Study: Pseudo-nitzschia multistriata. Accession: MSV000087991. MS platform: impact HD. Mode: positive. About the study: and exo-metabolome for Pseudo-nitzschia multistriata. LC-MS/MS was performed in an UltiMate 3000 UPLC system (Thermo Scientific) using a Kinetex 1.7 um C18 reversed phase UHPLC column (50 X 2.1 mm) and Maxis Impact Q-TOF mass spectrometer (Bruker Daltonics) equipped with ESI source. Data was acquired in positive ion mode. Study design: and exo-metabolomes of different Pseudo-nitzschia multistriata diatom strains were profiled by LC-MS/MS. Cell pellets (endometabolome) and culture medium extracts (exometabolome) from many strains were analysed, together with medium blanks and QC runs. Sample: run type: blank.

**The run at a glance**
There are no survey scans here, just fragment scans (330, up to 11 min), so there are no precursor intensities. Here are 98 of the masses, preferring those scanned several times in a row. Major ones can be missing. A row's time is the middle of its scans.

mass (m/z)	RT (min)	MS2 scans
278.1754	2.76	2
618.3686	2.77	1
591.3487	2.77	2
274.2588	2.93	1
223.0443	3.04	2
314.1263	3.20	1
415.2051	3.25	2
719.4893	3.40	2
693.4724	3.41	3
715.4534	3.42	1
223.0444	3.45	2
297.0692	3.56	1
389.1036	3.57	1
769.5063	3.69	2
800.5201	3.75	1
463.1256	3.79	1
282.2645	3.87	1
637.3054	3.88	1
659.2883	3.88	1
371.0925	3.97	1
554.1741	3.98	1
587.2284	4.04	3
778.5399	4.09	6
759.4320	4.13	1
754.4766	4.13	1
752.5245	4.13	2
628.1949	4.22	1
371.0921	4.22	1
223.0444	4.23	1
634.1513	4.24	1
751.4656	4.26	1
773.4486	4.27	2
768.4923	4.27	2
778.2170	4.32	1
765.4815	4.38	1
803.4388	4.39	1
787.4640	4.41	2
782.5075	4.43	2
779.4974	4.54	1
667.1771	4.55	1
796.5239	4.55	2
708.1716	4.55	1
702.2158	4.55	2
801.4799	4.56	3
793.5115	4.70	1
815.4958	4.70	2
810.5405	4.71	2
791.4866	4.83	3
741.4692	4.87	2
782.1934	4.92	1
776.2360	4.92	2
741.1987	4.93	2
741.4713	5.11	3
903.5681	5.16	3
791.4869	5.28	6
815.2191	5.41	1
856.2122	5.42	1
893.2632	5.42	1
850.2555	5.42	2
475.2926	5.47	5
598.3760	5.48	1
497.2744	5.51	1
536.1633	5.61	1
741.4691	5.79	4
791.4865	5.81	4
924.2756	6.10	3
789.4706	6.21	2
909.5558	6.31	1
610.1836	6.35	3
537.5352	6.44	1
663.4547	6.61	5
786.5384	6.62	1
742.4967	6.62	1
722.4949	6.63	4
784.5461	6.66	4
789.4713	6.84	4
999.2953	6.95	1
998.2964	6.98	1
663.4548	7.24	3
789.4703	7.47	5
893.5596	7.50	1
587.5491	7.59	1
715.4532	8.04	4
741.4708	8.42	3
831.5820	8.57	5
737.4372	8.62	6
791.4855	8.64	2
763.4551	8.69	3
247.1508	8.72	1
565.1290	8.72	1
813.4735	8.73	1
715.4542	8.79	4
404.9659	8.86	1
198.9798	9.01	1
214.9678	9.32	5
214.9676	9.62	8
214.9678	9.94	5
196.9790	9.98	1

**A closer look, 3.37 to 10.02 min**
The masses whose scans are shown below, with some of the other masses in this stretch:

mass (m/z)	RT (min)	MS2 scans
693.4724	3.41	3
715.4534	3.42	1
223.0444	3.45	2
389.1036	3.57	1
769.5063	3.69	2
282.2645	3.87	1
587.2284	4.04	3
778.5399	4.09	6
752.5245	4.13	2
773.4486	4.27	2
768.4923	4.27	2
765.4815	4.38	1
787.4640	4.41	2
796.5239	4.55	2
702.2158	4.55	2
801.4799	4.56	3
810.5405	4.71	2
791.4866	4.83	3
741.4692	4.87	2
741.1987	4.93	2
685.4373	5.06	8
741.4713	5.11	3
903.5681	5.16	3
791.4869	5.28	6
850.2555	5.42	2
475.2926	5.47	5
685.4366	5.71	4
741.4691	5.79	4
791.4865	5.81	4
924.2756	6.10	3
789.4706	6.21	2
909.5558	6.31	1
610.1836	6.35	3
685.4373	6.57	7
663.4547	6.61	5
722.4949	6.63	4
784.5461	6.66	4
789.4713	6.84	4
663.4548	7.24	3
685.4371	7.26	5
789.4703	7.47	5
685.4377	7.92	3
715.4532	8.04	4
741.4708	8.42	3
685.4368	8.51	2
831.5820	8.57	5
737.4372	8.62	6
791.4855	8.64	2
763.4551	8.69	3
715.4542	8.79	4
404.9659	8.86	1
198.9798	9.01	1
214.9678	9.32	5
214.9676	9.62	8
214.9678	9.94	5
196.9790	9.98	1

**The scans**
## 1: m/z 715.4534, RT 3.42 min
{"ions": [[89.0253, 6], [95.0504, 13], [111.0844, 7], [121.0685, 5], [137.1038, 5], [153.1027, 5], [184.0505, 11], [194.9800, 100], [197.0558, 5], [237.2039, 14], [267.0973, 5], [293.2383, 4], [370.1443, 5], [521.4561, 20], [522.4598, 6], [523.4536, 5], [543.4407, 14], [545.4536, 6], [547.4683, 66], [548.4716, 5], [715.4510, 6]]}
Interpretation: Tentative composition C36H69NaO10P+. Another ion of the same compound would help confirm this.

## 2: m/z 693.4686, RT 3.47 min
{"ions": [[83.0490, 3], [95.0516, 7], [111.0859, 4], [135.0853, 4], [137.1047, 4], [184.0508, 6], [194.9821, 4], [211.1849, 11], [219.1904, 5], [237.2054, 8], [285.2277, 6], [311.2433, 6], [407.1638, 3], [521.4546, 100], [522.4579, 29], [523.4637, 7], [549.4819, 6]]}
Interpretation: Tentative composition C36H70O10P+.

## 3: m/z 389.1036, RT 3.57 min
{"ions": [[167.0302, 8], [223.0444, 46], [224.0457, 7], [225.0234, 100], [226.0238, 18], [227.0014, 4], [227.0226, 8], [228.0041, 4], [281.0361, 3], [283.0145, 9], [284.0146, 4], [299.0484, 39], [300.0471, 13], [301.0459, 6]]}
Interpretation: Unassigned.

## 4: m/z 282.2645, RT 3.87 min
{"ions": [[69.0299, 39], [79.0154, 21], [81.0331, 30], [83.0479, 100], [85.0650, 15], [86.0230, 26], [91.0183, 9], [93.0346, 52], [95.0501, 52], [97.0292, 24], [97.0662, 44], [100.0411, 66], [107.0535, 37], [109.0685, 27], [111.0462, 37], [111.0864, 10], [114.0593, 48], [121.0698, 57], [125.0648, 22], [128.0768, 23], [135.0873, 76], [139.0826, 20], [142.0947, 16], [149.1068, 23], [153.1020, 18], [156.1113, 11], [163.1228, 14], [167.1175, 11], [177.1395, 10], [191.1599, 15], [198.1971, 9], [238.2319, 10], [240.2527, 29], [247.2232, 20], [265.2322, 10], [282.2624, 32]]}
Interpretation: Losses from the precursor: C2H2O to 240.2527.

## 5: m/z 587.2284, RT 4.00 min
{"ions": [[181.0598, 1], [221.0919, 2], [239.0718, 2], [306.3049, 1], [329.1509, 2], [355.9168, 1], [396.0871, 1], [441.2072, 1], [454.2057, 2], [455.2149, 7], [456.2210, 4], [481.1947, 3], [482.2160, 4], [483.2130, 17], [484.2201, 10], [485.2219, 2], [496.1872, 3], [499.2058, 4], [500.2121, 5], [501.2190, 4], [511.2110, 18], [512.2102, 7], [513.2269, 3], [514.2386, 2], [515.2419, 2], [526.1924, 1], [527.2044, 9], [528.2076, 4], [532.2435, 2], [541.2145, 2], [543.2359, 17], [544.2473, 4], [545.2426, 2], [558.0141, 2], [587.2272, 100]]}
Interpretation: Losses from the precursor: C2H2O3 to 513.2269. Tentative formulas, best first: C26H39N2O11S+ 0.11.

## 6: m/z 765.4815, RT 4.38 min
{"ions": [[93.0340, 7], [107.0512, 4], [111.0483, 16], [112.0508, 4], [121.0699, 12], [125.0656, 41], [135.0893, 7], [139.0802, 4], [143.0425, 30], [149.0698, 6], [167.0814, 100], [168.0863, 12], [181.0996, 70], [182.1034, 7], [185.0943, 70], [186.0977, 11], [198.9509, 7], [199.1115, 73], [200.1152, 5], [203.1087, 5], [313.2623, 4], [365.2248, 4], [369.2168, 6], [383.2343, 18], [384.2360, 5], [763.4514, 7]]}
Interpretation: No annotation.

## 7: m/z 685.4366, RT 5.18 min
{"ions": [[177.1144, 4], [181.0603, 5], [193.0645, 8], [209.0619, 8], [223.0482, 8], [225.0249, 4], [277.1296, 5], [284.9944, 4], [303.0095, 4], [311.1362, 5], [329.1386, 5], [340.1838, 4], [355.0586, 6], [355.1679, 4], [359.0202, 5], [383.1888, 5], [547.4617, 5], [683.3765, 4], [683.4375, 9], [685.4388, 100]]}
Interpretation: The ion is C42H63NaO4P+. Another ion of the same compound would help confirm this.

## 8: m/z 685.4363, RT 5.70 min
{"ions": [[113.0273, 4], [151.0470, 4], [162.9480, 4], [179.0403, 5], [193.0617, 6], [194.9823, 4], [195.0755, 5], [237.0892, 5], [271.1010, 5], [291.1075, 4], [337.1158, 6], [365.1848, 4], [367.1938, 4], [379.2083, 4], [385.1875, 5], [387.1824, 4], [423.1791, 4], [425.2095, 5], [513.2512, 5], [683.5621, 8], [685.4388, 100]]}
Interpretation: Tentative composition C42H63NaO4P+. Another ion of the same compound would help confirm this.

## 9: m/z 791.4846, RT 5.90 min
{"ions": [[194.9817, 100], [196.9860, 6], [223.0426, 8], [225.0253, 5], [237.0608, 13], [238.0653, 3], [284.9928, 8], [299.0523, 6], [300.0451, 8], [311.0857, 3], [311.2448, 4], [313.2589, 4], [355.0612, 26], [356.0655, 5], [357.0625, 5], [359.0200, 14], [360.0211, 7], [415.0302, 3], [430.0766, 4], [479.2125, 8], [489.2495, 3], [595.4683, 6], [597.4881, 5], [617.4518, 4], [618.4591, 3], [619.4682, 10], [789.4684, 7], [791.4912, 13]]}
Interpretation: Assigned product ions: 617.4518 C32H67NaO7P+, 597.4881 C39H65O4+, 194.9817 C6H5NaO4P+. Ion C42H73NaO10P+, likely [M+Na]+ of C42H73O10P; structure open. (p = 0.76) Class: Glycerophospholipids.

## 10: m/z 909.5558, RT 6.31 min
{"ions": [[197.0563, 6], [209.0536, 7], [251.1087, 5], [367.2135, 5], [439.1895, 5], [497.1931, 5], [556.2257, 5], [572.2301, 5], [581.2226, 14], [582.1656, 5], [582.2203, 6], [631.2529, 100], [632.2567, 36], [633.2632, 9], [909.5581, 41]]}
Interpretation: Ion C55H74N4NaO6+, likely [M+Na]+ of C55H74N4O6; structure open. Another ion of the same compound would help confirm this. (p = 0.75)

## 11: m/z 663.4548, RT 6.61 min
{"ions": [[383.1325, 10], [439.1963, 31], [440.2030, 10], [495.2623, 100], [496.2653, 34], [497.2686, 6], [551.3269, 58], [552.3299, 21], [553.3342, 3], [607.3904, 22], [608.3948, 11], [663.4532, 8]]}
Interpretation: Losses from the precursor: C4H8 to 607.3904. The ion is C42H64O4P+. This scan alone may not settle the call.

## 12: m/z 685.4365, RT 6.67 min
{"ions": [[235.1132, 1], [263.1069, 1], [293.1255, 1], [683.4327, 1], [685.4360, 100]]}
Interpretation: The ion is C42H63NaO4P+. Another ion of the same compound would help confirm this.

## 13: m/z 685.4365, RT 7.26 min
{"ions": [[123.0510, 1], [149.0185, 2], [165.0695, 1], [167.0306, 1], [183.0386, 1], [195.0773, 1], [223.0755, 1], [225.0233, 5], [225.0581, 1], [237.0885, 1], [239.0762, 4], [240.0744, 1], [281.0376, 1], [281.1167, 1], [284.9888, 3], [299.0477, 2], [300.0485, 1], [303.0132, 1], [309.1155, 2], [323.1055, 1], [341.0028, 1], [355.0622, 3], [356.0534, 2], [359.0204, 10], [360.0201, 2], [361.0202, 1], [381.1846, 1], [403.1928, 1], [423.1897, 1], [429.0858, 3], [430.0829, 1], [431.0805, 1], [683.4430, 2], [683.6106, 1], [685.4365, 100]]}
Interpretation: The ion is C42H63NaO4P+. Another ion of the same compound would help confirm this.

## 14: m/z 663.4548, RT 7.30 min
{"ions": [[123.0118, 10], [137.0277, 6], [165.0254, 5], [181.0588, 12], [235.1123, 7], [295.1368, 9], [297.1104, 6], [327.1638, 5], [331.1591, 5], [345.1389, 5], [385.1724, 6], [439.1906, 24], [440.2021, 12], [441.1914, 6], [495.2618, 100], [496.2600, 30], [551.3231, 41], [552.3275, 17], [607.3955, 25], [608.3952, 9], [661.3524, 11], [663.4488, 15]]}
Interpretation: The ion is C42H64O4P+. This scan alone may not settle the call.

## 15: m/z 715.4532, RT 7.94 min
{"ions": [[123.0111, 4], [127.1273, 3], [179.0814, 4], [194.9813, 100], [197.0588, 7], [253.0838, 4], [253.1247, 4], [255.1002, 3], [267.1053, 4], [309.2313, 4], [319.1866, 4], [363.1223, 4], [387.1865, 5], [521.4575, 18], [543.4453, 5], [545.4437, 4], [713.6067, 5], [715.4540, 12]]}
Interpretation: Tentative composition C36H69NaO10P+.

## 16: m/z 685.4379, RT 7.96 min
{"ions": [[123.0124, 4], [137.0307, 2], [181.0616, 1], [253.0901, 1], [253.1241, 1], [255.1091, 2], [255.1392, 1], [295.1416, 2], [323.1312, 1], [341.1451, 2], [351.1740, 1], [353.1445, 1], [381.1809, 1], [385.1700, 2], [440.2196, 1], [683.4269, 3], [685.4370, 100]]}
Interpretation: The ion is C42H63NaO4P+. Another ion of the same compound would help confirm this.

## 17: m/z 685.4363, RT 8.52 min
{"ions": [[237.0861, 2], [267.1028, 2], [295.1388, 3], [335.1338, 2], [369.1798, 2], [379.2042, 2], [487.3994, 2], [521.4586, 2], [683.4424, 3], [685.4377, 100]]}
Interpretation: The ion is C42H63NaO4P+. Another ion of the same compound would help confirm this.

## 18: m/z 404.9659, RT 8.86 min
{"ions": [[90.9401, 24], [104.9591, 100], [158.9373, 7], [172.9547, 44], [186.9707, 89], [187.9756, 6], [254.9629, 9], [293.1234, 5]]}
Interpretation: Reads as inorganic or metal-containing ion. (p = 0.80)

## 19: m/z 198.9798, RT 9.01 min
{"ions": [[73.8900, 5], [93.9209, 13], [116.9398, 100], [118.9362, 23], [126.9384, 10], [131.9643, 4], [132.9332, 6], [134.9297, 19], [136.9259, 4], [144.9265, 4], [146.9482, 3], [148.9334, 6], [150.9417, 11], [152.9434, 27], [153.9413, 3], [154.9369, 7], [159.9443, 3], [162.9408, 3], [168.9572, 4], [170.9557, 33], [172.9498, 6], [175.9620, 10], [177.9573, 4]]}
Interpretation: Reads as inorganic or metal-containing ion. (p = 0.80)

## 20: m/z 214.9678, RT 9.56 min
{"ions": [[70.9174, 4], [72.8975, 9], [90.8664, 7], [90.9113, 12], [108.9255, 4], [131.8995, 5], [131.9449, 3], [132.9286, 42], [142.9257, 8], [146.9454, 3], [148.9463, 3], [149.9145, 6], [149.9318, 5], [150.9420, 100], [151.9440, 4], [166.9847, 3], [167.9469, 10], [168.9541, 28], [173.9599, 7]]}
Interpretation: Reads as inorganic or metal-containing ion. (p = 0.80)

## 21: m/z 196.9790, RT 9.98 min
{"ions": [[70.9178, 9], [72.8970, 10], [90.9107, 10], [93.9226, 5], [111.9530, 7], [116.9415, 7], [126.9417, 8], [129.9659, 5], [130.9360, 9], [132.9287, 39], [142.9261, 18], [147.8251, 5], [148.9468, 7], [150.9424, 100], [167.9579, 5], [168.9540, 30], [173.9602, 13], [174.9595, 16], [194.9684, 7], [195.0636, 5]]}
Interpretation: Reads as inorganic or metal-containing ion. (p = 0.80)

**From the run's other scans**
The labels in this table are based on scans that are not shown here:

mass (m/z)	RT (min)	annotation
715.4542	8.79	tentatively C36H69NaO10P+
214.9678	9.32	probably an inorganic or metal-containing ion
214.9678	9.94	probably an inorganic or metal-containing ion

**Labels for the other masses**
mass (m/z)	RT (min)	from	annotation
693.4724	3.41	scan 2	tentatively C36H70O10P+
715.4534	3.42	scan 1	tentatively C36H69NaO10P+
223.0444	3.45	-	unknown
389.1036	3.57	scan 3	unknown
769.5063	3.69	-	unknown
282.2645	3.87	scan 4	unknown
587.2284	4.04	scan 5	unknown
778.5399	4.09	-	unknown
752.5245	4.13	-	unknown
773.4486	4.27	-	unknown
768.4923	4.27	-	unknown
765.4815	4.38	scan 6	unknown
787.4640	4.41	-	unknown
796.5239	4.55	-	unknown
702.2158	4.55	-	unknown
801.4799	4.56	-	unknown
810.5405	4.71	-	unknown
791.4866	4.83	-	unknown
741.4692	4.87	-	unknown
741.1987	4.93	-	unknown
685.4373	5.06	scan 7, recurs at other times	probably C42H63NaO4P+ (perhaps background, or a peak's tail)
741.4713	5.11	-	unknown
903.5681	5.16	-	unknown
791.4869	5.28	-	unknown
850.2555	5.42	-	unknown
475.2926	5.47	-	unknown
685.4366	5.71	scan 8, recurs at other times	tentatively C42H63NaO4P+ (perhaps background, or a peak's tail)
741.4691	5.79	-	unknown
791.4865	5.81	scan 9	probably C42H73O10P [M+Na]+
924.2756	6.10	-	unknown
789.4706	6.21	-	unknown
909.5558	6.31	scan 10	probably C55H74N4O6 [M+Na]+
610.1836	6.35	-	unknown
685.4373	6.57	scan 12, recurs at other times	probably C42H63NaO4P+ (perhaps background, or a peak's tail)
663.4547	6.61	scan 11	probably C42H64O4P+
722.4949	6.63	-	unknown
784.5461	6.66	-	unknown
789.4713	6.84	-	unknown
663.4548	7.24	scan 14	probably C42H64O4P+
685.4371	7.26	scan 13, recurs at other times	probably C42H63NaO4P+ (perhaps background, or a peak's tail)
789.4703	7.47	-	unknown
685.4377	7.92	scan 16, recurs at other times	probably C42H63NaO4P+ (perhaps background, or a peak's tail)
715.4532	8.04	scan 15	tentatively C36H69NaO10P+
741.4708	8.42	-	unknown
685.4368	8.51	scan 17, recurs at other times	probably C42H63NaO4P+ (perhaps background, or a peak's tail)
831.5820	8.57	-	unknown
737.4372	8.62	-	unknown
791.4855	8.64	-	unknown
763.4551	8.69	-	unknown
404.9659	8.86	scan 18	probably an inorganic or metal-containing ion
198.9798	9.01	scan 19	probably an inorganic or metal-containing ion
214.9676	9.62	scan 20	probably an inorganic or metal-containing ion
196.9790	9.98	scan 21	probably an inorganic or metal-containing ion